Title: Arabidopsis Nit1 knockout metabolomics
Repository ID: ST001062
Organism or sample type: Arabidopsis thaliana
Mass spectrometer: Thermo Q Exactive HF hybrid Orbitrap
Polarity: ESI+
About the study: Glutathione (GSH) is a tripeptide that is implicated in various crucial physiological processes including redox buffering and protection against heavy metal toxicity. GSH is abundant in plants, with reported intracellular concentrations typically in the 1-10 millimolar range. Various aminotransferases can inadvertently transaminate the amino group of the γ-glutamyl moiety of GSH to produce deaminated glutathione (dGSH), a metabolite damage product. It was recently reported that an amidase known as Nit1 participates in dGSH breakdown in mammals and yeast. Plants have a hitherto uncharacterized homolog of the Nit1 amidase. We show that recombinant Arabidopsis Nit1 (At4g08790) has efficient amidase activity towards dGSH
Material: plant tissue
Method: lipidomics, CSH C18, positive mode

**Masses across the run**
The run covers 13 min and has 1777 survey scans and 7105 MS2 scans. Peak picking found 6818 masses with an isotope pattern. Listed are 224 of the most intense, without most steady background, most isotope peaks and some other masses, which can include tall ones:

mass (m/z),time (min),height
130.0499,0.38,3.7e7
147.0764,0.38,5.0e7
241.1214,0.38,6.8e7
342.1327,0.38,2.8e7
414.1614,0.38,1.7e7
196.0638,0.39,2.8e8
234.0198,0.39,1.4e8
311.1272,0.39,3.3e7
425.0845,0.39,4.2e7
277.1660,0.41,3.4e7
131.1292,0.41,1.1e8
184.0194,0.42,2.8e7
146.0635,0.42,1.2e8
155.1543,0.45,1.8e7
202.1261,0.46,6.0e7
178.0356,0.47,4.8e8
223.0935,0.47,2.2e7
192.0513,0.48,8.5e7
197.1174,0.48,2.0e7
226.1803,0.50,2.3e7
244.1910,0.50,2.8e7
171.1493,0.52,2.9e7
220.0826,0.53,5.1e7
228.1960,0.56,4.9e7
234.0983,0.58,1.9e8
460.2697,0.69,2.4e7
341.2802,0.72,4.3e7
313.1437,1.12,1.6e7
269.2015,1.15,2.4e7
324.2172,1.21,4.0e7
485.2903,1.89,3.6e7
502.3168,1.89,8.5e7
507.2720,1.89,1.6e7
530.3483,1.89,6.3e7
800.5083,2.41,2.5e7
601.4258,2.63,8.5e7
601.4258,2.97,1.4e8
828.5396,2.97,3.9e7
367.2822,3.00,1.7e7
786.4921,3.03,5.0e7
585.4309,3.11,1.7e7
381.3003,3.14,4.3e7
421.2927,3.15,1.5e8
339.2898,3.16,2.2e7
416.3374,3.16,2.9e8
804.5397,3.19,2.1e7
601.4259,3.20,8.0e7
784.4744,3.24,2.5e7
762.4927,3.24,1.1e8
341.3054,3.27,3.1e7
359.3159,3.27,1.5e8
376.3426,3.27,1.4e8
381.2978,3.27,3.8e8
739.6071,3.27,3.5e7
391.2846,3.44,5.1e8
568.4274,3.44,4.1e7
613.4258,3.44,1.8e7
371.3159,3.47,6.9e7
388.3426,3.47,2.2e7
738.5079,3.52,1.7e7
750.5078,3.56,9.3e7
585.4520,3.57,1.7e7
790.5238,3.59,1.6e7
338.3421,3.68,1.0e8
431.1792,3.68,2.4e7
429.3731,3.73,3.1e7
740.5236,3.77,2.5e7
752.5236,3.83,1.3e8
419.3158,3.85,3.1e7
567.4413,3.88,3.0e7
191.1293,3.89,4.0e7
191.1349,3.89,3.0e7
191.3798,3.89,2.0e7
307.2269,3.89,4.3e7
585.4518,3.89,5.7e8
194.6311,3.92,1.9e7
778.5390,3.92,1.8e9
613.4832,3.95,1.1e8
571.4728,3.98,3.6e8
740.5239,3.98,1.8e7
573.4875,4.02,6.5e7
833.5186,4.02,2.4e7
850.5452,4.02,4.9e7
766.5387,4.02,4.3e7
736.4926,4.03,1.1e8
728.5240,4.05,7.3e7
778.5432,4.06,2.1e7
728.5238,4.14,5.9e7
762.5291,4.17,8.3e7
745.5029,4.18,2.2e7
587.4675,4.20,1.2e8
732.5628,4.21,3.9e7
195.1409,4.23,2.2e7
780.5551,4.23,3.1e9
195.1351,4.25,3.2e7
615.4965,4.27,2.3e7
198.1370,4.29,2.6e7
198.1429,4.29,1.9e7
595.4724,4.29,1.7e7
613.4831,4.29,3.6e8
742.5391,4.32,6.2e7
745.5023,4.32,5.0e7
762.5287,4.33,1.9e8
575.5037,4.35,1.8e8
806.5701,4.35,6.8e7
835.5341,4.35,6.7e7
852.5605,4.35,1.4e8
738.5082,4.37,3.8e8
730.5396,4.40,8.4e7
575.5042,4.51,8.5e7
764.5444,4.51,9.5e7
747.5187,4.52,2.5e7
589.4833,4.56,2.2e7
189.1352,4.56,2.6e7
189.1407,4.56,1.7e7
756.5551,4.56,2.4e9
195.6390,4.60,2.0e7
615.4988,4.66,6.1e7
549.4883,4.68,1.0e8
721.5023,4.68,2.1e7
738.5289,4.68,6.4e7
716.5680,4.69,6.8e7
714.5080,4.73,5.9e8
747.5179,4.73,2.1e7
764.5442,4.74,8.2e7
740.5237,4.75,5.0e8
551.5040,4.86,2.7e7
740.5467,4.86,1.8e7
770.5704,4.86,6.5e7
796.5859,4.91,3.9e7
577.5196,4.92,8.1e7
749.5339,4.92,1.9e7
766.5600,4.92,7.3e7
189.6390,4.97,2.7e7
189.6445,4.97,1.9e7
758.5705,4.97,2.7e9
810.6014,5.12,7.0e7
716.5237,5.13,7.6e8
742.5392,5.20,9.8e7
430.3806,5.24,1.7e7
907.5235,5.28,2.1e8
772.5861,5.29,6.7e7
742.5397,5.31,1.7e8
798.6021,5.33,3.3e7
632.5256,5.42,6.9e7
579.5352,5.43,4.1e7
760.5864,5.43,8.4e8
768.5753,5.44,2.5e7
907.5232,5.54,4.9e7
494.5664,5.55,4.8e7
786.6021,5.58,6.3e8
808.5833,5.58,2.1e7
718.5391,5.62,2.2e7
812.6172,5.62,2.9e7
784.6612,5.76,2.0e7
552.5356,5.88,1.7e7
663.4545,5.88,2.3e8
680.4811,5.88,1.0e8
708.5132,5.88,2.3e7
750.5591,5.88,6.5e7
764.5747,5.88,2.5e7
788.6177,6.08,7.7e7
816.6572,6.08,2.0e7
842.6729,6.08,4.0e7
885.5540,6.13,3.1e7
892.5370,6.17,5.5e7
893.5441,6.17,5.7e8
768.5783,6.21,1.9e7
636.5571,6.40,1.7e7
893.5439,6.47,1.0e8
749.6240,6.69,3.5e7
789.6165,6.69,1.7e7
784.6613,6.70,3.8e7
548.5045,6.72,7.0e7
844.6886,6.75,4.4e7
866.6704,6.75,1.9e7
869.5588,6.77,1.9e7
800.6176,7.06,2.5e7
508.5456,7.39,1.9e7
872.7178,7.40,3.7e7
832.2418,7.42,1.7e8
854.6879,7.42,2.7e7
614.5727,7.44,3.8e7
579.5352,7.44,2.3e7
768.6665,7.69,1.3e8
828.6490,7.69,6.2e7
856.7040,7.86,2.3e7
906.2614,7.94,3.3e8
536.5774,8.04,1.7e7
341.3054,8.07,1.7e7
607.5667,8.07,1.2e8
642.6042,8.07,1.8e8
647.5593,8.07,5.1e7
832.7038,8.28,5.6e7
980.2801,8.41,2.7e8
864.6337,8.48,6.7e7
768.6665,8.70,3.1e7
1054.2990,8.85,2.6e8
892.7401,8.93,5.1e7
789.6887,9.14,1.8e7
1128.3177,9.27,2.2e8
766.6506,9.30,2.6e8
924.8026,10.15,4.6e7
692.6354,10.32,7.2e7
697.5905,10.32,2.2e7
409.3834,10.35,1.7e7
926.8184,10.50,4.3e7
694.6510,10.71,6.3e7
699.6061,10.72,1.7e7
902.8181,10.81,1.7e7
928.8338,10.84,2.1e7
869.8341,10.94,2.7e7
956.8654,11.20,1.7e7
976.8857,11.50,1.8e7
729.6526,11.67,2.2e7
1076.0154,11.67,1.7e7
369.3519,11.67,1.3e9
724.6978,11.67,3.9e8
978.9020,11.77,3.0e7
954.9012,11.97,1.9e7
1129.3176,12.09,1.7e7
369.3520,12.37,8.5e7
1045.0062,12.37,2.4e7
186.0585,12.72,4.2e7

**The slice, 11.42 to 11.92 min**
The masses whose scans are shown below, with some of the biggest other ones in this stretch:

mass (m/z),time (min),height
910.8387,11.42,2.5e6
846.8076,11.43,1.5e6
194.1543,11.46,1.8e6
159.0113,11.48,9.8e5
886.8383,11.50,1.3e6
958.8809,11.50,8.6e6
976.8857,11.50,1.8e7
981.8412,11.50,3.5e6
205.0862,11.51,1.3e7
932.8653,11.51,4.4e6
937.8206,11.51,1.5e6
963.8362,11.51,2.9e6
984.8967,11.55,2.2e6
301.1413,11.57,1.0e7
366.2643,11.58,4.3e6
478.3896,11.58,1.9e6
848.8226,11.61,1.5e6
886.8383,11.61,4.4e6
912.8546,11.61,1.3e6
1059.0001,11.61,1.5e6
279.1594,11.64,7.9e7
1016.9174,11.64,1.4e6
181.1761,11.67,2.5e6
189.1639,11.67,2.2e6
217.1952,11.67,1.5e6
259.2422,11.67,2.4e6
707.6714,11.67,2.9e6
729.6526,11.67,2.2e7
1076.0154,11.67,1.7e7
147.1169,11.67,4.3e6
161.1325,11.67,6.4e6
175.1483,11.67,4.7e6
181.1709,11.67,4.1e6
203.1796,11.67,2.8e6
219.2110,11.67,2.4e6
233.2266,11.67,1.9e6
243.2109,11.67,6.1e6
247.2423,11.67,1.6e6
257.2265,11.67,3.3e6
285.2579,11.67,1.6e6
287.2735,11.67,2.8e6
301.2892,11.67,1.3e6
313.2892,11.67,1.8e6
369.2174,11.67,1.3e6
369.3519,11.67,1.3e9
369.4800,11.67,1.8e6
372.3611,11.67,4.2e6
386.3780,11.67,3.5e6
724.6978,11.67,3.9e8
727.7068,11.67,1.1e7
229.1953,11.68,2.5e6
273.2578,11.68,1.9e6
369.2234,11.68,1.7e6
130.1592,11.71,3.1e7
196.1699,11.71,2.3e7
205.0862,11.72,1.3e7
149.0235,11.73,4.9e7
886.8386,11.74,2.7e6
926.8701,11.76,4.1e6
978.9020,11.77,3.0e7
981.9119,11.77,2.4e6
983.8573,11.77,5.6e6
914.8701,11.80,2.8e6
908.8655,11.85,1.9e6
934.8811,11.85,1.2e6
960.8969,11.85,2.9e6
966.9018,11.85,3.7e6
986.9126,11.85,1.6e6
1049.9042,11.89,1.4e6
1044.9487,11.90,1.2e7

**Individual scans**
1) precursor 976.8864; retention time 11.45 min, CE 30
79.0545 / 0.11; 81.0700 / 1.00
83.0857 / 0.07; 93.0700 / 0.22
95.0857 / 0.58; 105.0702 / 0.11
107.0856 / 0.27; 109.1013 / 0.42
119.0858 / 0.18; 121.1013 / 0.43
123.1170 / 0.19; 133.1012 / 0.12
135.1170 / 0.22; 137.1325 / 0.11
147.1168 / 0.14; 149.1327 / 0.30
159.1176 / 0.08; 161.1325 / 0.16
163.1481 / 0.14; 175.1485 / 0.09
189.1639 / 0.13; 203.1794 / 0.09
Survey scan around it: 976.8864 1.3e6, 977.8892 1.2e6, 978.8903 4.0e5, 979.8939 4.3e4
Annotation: By mass alone: 163.1481 C12H19+, 161.1325 C12H17+, 149.1327 C11H17+, 147.1168 C11H15+, 137.1325 C10H17+, 135.1170 C10H15+, 133.1012 C10H13+, 123.1170 C9H15+, 121.1013 C9H13+, 119.0858 C9H11+, 109.1013 C8H13+, 107.0856 C8H11+, 105.0702 C8H9+, 95.0857 C7H11+, 93.0700 C7H9+, 83.0857 C6H11+, 81.0700 C6H9+, 79.0545 C6H7+. No confident formula. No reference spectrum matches.

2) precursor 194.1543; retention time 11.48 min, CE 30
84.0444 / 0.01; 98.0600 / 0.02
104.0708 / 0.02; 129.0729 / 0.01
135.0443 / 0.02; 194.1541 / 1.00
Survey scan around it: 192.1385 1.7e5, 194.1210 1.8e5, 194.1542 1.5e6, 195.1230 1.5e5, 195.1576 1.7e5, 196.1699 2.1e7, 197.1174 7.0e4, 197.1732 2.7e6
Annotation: Tentative composition C12H20NO+. This spectrum alone may not be enough to confirm it.

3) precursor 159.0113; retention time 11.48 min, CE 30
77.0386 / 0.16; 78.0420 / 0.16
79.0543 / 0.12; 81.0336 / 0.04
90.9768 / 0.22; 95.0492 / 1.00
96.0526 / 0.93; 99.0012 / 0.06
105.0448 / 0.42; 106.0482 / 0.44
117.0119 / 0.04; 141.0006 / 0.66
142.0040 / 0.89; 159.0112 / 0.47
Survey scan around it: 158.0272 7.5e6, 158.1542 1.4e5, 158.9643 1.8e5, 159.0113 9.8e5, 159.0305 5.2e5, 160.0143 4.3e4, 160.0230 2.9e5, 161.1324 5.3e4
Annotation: C6H6O3S, seen as [M+H]+; assigned to Benzenesulfonic acid, O=S(=O)(O)c1ccccc1. Much of the strong signal is not assigned to this ion.

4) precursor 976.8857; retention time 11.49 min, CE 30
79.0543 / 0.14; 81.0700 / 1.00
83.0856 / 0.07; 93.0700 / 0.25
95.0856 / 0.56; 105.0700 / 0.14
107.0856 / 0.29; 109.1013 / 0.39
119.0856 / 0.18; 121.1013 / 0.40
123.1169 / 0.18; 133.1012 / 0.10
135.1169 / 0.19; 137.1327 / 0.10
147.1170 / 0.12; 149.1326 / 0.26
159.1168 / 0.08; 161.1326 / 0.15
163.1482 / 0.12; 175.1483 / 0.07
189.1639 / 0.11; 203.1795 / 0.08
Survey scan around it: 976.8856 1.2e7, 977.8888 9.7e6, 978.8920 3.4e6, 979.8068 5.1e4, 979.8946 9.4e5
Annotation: By mass alone: 163.1482 C12H19+, 161.1326 C12H17+, 159.1168 C12H15+, 149.1326 C11H17+, 147.1170 C11H15+, 137.1327 C10H17+, 135.1169 C10H15+, 133.1012 C10H13+, 123.1169 C9H15+, 121.1013 C9H13+, 119.0856 C9H11+, 109.1013 C8H13+, 107.0856 C8H11+, 105.0700 C8H9+, 95.0856 C7H11+, 93.0700 C7H9+, 83.0856 C6H11+, 81.0700 C6H9+, 79.0543 C6H7+. No confident formula. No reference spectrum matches.

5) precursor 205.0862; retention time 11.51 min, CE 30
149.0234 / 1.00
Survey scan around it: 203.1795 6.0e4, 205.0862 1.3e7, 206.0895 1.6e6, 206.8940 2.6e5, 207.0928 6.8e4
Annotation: Composition C12H13O3+; not identified further.
Peak assignments:
- 149.0234 C8H5O3+ (loss of C4H8)

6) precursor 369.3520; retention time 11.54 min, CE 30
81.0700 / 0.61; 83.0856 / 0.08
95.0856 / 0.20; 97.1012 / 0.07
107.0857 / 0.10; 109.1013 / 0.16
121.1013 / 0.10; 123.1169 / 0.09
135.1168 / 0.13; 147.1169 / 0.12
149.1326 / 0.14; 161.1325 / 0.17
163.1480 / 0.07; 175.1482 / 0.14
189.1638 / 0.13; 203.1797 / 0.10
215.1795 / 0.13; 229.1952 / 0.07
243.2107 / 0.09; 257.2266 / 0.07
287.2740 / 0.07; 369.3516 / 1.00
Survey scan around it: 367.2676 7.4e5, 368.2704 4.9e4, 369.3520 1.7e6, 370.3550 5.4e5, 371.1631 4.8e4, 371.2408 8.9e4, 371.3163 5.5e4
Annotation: Composition C27H45+; not identified further. Class: Steroids and steroid derivatives.
Peak assignments:
- 81.0700 C6H9+
- 83.0856 C6H11+
- 95.0856 C7H11+
- 97.1012 C7H13+
- 107.0857 C8H11+
- 109.1013 C8H13+
- 121.1013 C9H13+
- 123.1169 C9H15+
- 135.1168 C10H15+
- 147.1169 C11H15+
- 149.1326 C11H17+
- 161.1325 C12H17+
- 163.1480 C12H19+
- 175.1482 C13H19+ (loss of C14H26)
- 189.1638 C14H21+ (loss of C13H24)
- 203.1797 C15H23+ (loss of C12H22)
- 215.1795 C16H23+ (loss of C11H22)
- 229.1952 C17H25+ (loss of C10H20)
- 243.2107 C18H27+ (loss of C9H18)
- 257.2266 C19H29+ (loss of C8H16)
- 287.2740 C21H35+ (loss of C6H10)
- 369.3516 C27H45+ precursor

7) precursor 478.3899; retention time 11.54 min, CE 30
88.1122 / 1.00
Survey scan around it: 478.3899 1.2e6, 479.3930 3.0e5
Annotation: Composition C29H52NO4+; not identified further. Class: Steroids and steroid derivatives.
Peak assignments:
- 88.1122 C5H14N+

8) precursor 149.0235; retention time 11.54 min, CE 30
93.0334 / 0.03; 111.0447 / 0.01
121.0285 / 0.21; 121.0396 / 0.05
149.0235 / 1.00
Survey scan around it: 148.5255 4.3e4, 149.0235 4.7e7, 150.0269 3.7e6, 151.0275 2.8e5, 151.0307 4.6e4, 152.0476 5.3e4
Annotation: Composition C8H5O3+; not identified further.
Peak assignments:
- 93.0334 C6H5O+ (loss of C2O2)
- 121.0285 C7H5O2+ (loss of CO)
- 149.0235 C8H5O3+ precursor

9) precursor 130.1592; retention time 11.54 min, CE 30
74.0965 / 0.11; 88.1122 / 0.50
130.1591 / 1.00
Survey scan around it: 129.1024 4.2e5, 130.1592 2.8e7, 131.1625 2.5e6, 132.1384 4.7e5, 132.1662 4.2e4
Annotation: Composition C8H20N+; not identified further. Class: Organonitrogen compounds.
Peak assignments:
- 74.0965 C4H12N+ (loss of C4H8)
- 88.1122 C5H14N+ (loss of C3H6)
- 130.1591 C8H20N+ precursor

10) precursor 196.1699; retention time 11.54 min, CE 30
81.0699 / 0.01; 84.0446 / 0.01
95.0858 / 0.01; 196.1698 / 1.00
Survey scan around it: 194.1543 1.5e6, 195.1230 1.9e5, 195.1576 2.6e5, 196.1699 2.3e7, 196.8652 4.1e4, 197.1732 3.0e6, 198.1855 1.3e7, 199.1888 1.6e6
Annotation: Composition C12H22NO+; not identified further.
Peak assignments:
- 81.0699 C6H9+ (loss of C6H13NO)
- 84.0446 C4H6NO+ (loss of C8H16)
- 95.0858 C7H11+ (loss of C5H11NO)
- 196.1698 C12H22NO+ precursor

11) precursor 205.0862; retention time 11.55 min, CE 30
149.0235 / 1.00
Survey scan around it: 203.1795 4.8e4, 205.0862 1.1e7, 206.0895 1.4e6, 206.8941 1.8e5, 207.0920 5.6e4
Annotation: Composition C12H13O3+; not identified further.
Peak assignments:
- 149.0235 C8H5O3+ (loss of C4H8)

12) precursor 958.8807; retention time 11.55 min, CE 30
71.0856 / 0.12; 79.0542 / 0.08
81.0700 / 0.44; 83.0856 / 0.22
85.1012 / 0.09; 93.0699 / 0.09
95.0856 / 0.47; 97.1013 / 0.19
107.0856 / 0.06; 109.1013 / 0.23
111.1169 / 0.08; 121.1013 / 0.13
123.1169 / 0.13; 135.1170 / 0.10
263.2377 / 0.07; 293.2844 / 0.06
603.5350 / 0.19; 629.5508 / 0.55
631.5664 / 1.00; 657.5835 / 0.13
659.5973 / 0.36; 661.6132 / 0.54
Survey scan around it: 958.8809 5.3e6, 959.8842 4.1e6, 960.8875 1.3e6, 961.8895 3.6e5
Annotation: Level 3: TG 58:3 | C61H112O6 | [M+NH4]+.
Peak assignments:
- 71.0856 C5H11+
- 79.0542 C6H7+
- 81.0700 C6H9+
- 83.0856 C6H11+
- 85.1012 C6H13+
- 93.0699 C7H9+
- 95.0856 C7H11+
- 97.1013 C7H13+
- 107.0856 C8H11+
- 109.1013 C8H13+
- 111.1169 C8H15+
- 121.1013 C9H13+
- 123.1169 C9H15+
- 135.1170 C10H15+
- 263.2377 C18H31O+
- 293.2844 C20H37O+
- 603.5350 C39H71O4+
- 629.5508 C41H73O4+
- 631.5664 C41H75O4+
- 657.5835 C43H77O4+
- 659.5973 C43H79O4+
- 661.6132 C43H81O4+

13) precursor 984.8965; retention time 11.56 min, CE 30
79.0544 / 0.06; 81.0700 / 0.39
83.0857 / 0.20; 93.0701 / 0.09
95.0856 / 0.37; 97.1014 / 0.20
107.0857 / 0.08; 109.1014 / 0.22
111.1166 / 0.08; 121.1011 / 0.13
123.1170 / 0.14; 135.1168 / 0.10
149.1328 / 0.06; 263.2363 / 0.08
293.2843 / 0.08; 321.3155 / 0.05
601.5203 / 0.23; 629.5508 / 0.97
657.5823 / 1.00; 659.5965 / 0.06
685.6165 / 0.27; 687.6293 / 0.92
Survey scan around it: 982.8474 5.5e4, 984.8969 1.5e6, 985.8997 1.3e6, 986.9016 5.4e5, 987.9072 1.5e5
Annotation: Lipid: TG 60:4 (C63H114O6, [M+NH4]+). Sum composition; the individual chains are not resolved.
Peak assignments:
- 79.0544 C6H7+
- 81.0700 C6H9+
- 83.0857 C6H11+
- 93.0701 C7H9+
- 95.0856 C7H11+
- 97.1014 C7H13+
- 107.0857 C8H11+
- 109.1014 C8H13+
- 111.1166 C8H15+
- 121.1011 C9H13+
- 123.1170 C9H15+
- 135.1168 C10H15+
- 149.1328 C11H17+
- 263.2363 C18H31O+
- 293.2843 C20H37O+
- 321.3155 C22H41O+
- 601.5203 C39H69O4+
- 629.5508 C41H73O4+
- 657.5823 C43H77O4+
- 659.5965 C43H79O4+
- 687.6293 C45H83O4+

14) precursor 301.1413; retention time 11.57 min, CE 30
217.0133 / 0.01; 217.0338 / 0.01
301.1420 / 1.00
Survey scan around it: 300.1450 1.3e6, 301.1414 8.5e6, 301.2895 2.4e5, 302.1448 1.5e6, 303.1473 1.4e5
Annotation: Composition C16H22NaO4+; not identified further. This scan alone may not settle the call.

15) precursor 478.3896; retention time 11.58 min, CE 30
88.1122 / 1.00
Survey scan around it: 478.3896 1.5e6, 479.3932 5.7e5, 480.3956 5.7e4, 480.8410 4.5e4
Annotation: Tentative composition C29H52NO4+.
Peak assignments:
- 88.1122 C5H14N+

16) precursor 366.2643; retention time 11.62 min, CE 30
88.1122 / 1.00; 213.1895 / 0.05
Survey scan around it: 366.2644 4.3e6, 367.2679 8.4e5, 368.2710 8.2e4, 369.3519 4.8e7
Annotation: Composition C21H36NO4+; not identified further.
Peak assignments:
- 88.1122 C5H14N+

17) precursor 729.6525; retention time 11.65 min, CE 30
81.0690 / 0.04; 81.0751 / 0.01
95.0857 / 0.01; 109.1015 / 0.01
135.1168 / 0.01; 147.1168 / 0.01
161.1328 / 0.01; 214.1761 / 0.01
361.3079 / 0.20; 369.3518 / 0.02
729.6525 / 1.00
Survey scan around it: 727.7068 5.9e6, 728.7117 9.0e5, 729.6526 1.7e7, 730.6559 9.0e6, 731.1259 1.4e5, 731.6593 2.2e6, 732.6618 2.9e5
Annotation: A weak lead: CE 22:1, C49H86O2, [M+Na]+.
Peak assignments:
- 81.0690 C6H9+
- 95.0857 C7H11+
- 109.1015 C8H13+
- 147.1168 C11H15+
- 161.1328 C12H17+
- 361.3079 C22H42NaO2+
- 369.3518 C27H45+
- 729.6525 C49H86NaO2+ precursor

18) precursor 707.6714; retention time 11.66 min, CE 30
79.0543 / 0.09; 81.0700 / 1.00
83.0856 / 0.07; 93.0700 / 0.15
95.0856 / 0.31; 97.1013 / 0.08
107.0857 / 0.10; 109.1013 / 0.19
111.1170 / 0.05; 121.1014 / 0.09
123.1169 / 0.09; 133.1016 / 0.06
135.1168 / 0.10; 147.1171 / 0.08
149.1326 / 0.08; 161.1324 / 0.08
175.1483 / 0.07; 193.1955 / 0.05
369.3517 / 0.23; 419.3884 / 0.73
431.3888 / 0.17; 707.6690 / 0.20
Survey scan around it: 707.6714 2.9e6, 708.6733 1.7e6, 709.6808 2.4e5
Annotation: Elutes with scan 17, and together they fit one molecule, C49H86O2, as [M+Na]+ there and [M+H]+ here. A weak lead: CE 22:1, C49H86O2, [M+H]+. Another ion of the same compound would help confirm this.
Peak assignments:
- 79.0543 C6H7+
- 81.0700 C6H9+
- 83.0856 C6H11+
- 93.0700 C7H9+
- 95.0856 C7H11+
- 97.1013 C7H13+
- 107.0857 C8H11+
- 109.1013 C8H13+
- 111.1170 C8H15+
- 121.1014 C9H13+
- 123.1169 C9H15+
- 133.1016 C10H13+
- 135.1168 C10H15+
- 147.1171 C11H15+
- 149.1326 C11H17+
- 161.1324 C12H17+
- 175.1483 C13H19+
- 193.1955 C14H25+
- 369.3517 C27H45+
- 419.3884 C28H51O2+
- 431.3888 C29H51O2+
- 707.6690 C49H87O2+ precursor

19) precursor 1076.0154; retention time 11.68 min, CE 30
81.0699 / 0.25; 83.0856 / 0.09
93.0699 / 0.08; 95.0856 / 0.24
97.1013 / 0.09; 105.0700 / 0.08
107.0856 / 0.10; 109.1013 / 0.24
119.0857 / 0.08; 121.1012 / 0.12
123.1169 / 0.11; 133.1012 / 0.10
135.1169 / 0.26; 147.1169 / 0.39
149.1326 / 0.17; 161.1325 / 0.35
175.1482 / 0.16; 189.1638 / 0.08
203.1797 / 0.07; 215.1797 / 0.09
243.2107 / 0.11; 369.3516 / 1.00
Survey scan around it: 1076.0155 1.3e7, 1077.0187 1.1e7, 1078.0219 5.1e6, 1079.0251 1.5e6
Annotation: By mass alone: 161.1325 C12H17+, 149.1326 C11H17+, 147.1169 C11H15+, 135.1169 C10H15+, 133.1012 C10H13+, 123.1169 C9H15+, 121.1012 C9H13+, 119.0857 C9H11+, 109.1013 C8H13+, 107.0856 C8H11+, 105.0700 C8H9+, 97.1013 C7H13+, 95.0856 C7H11+, 93.0699 C7H9+, 83.0856 C6H11+, 81.0699 C6H9+. No confident formula. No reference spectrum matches.

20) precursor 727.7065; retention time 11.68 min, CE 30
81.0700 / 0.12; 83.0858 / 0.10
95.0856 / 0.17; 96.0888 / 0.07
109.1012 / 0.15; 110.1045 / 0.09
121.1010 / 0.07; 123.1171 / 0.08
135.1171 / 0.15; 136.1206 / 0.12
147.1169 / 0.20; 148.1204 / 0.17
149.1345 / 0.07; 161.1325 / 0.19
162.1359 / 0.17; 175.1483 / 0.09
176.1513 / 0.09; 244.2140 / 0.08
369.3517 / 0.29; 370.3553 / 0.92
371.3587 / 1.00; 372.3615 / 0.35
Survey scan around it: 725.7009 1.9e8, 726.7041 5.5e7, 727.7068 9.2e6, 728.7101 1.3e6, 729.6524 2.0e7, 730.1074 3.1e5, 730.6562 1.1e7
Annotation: By mass alone: 161.1325 C12H17+, 147.1169 C11H15+, 135.1171 C10H15+, 123.1171 C9H15+, 121.1010 C9H13+, 109.1012 C8H13+, 95.0856 C7H11+, 83.0858 C6H11+, 81.0700 C6H9+. No confident formula. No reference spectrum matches.

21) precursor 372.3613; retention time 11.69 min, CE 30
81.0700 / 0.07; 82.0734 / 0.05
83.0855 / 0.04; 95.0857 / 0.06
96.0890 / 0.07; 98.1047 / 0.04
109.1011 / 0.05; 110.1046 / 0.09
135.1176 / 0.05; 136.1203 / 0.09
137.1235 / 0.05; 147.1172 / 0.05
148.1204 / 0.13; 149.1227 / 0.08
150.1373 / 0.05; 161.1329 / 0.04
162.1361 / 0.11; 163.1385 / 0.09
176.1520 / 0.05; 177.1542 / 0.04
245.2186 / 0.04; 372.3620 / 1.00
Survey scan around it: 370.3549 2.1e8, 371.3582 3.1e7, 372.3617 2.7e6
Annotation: By mass alone: 161.1329 C12H17+, 147.1172 C11H15+, 109.1011 C8H13+, 95.0857 C7H11+, 83.0855 C6H11+, 81.0700 C6H9+. No confident formula. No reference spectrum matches.

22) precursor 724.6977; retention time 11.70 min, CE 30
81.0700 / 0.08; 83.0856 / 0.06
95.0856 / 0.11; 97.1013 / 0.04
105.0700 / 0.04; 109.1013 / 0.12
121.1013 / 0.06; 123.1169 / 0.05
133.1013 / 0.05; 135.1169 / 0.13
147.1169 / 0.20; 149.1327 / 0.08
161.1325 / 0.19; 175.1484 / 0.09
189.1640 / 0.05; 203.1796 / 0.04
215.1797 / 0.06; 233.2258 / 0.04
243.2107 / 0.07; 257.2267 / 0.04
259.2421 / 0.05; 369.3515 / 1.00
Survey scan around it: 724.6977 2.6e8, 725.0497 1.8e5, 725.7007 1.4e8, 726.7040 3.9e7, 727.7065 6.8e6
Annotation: Elutes with scan 17, and the two masses fit one molecule, C49H86O2, as [M+Na]+ there and [M+NH4]+ here. Lipid: CE 22:1 (C49H86O2, [M+NH4]+).
Peak assignments:
- 81.0700 C6H9+
- 83.0856 C6H11+
- 95.0856 C7H11+
- 97.1013 C7H13+
- 109.1013 C8H13+
- 121.1013 C9H13+
- 123.1169 C9H15+
- 133.1013 C10H13+
- 135.1169 C10H15+
- 147.1169 C11H15+
- 149.1327 C11H17+
- 161.1325 C12H17+
- 175.1484 C13H19+
- 189.1640 C14H21+
- 203.1796 C15H23+
- 215.1797 C16H23+
- 243.2107 C18H27+
- 259.2421 C19H31+
- 369.3515 C27H45+

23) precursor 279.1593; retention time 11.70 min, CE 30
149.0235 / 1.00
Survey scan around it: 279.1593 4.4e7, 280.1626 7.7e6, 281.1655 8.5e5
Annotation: [M+H]+ of C16H22O4; a weak lead is Dibutyl phthalate, CCCCOC(=O)c1ccccc1C(=O)OCCCC or something close to it. Class: Benzene and substituted derivatives.
Peak assignments:
- 149.0235 C8H5O3+ (loss of C8H18O)
Chance of each structure for C16H22O4 [M+H]+:
- Dibutyl phthalate, CCCCOC(=O)c1ccccc1C(=O)OCCCC 0.44
- Diisobutyl phthalate, CC(C)COC(=O)c1ccccc1C(=O)OCC(C)C 0.06
- Octyl hydrogen phthalate, CCCCCCCCOC(=O)c1ccccc1C(=O)O 0.05
- none of these 0.45

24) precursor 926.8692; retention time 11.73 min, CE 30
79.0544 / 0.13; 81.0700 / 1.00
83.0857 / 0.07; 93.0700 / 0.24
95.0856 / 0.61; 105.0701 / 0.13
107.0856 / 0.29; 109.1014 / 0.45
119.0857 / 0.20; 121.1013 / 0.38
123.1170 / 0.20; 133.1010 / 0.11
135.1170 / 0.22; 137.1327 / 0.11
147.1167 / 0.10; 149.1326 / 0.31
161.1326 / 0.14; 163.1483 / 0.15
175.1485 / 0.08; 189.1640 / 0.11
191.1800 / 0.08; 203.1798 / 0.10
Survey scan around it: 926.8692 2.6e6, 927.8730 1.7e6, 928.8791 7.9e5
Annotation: By mass alone: 163.1483 C12H19+, 161.1326 C12H17+, 149.1326 C11H17+, 147.1167 C11H15+, 137.1327 C10H17+, 135.1170 C10H15+, 133.1010 C10H13+, 123.1170 C9H15+, 121.1013 C9H13+, 119.0857 C9H11+, 109.1014 C8H13+, 107.0856 C8H11+, 105.0701 C8H9+, 95.0856 C7H11+, 93.0700 C7H9+, 83.0857 C6H11+, 81.0700 C6H9+, 79.0544 C6H7+. No confident formula. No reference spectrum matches.

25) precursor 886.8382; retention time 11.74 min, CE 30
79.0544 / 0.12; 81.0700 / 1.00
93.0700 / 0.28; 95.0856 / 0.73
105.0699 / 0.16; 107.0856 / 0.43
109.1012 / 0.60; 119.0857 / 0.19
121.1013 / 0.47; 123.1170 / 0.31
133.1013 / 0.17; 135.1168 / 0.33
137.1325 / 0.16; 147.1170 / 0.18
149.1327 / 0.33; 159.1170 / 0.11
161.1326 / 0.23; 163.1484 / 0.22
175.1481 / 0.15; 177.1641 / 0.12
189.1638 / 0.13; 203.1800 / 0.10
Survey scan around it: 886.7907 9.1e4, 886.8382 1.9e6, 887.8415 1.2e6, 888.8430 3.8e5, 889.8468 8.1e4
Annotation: Tentative composition C61H108NO2+.
Peak assignments:
- 79.0544 C6H7+
- 81.0700 C6H9+
- 93.0700 C7H9+
- 95.0856 C7H11+
- 105.0699 C8H9+
- 107.0856 C8H11+
- 109.1012 C8H13+
- 119.0857 C9H11+
- 121.1013 C9H13+
- 123.1170 C9H15+
- 133.1013 C10H13+
- 135.1168 C10H15+
- 137.1325 C10H17+
- 147.1170 C11H15+
- 149.1327 C11H17+
- 159.1170 C12H15+
- 161.1326 C12H17+
- 163.1484 C12H19+
- 175.1481 C13H19+
- 177.1641 C13H21+
- 189.1638 C14H21+
- 203.1800 C15H23+

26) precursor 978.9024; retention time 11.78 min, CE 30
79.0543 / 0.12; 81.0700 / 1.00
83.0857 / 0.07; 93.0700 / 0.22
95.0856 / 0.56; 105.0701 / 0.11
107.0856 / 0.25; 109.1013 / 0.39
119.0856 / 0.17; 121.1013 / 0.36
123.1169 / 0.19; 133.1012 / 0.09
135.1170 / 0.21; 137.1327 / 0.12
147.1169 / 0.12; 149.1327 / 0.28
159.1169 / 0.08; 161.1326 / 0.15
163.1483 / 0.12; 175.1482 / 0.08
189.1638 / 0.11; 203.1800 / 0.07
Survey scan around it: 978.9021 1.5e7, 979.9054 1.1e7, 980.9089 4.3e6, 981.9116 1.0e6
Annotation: By mass alone: 163.1483 C12H19+, 161.1326 C12H17+, 159.1169 C12H15+, 149.1327 C11H17+, 147.1169 C11H15+, 137.1327 C10H17+, 135.1170 C10H15+, 133.1012 C10H13+, 123.1169 C9H15+, 121.1013 C9H13+, 119.0856 C9H11+, 109.1013 C8H13+, 107.0856 C8H11+, 105.0701 C8H9+, 95.0856 C7H11+, 93.0700 C7H9+, 83.0857 C6H11+, 81.0700 C6H9+, 79.0543 C6H7+. No confident formula. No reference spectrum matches.

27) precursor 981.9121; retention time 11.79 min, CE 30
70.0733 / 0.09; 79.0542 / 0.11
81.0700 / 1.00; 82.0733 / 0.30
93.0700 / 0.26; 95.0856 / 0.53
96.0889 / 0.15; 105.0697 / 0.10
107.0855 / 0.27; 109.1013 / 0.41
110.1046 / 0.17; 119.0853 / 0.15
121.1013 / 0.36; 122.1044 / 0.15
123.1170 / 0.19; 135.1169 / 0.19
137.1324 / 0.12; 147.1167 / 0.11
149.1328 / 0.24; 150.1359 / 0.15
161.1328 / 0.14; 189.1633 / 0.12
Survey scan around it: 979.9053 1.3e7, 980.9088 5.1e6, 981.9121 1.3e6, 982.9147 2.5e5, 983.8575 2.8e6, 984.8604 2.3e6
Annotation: By mass alone: 161.1328 C12H17+, 149.1328 C11H17+, 147.1167 C11H15+, 137.1324 C10H17+, 135.1169 C10H15+, 123.1170 C9H15+, 121.1013 C9H13+, 119.0853 C9H11+, 109.1013 C8H13+, 107.0855 C8H11+, 105.0697 C8H9+, 95.0856 C7H11+, 93.0700 C7H9+, 81.0700 C6H9+, 79.0542 C6H7+. No confident formula. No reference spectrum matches.

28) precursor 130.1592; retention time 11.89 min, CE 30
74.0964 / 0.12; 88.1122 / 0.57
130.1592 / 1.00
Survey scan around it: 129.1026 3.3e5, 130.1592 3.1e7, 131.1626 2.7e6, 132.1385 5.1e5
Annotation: Composition C8H20N+; not identified further. Class: Organonitrogen compounds.
Peak assignments:
- 74.0964 C4H12N+ (loss of C4H8)
- 88.1122 C5H14N+ (loss of C3H6)
- 130.1592 C8H20N+ precursor

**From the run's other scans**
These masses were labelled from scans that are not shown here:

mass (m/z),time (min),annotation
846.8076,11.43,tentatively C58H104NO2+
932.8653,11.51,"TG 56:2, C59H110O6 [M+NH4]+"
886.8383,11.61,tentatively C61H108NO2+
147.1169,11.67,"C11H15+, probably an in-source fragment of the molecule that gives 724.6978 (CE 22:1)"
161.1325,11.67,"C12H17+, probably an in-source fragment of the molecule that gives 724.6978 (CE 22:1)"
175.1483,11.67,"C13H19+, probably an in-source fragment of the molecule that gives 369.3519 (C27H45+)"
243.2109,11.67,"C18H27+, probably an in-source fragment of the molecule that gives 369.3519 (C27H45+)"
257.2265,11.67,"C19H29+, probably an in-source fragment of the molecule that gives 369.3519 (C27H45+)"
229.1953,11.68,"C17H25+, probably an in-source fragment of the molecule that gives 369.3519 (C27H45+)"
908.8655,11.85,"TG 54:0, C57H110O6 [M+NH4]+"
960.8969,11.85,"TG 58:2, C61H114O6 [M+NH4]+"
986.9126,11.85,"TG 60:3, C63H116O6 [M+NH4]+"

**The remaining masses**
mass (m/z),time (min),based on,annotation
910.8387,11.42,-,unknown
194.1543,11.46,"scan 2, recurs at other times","tentatively C12H20NO+ (perhaps background, or a peak's tail)"
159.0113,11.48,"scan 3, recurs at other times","likely Benzenesulfonic acid, C6H6O3S [M+H]+ (the spectrum may be mixed), usually a lab contaminant (perhaps background, or a peak's tail)"
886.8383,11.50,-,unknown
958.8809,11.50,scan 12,"TG 58:3, C61H112O6 [M+NH4]+"
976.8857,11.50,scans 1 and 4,unknown
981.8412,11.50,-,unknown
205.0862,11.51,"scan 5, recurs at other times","C12H13O3+ (perhaps background, or a peak's tail)"
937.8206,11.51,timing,probably [M+Na]+ of the molecule that gives 932.8653 (TG 56:2)
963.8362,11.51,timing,probably [M+Na]+ of the molecule that gives 958.8809 (TG 58:3)
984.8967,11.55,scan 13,"TG 60:4, C63H114O6 [M+NH4]+"
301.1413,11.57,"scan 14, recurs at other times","probably C16H22NaO4+ (perhaps background, or a peak's tail)"
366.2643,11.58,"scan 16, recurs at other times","C21H36NO4+ (perhaps background, or a peak's tail)"
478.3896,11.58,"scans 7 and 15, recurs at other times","C29H52NO4+ (perhaps background, or a peak's tail)"
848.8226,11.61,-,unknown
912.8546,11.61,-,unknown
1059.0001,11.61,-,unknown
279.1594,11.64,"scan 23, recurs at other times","tentatively Dibutyl phthalate or an isomer, C16H22O4 [M+H]+, usually a lab contaminant (perhaps background, or a peak's tail)"
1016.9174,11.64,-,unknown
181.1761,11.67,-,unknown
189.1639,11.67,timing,probably an in-source fragment of the molecule that gives 369.3519 (C27H45+)
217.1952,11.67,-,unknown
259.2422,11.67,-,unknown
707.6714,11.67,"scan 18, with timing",probably [M+H]+ of the molecule that gives 724.6978 (CE 22:1)
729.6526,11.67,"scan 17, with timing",probably [M+Na]+ of the molecule that gives 724.6978 (CE 22:1)
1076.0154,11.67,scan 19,unknown
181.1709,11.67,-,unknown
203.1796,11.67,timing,probably an in-source fragment of the molecule that gives 369.3519 (C27H45+)
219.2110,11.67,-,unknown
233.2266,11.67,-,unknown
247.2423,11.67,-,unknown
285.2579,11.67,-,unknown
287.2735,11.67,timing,probably an in-source fragment of the molecule that gives 369.3519 (C27H45+)
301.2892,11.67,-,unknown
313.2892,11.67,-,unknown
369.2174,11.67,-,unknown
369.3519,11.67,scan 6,C27H45+
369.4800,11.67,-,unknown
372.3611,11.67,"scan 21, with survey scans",probably an isotope peak of 369.3519
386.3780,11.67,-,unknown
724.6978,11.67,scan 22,"CE 22:1, C49H86O2 [M+NH4]+"
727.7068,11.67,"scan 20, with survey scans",probably an isotope peak of 724.6978
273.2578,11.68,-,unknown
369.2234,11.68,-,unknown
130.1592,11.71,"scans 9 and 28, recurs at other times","C8H20N+ (perhaps background, or a peak's tail)"
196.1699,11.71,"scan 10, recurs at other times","C12H22NO+ (perhaps background, or a peak's tail)"
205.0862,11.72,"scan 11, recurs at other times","C12H13O3+ (perhaps background, or a peak's tail)"
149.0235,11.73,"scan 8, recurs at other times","C8H5O3+ (perhaps background, or a peak's tail)"
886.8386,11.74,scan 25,tentatively C61H108NO2+
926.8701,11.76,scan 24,unknown
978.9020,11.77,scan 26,unknown
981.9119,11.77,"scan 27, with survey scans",probably an isotope peak of 978.9020
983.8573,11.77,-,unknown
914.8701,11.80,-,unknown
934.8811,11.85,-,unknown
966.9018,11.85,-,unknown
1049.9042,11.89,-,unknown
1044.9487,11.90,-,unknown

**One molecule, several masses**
- At 11.50 min, 2 masses probably come from one molecule, TG 58:3 (C61H112O6): 958.8809 [M+NH4]+ and 963.8362 [M+Na]+.
- At 11.51 min, 2 masses probably come from one molecule, TG 56:2 (C59H110O6): 932.8653 [M+NH4]+ and 937.8206 [M+Na]+.
- At 11.67 min, 5 masses probably come from one molecule, CE 22:1 (C49H86O2): 724.6978 [M+NH4]+, 707.6714 [M+H]+, 729.6526 [M+Na]+, 147.1169 fragment and 161.1325 fragment.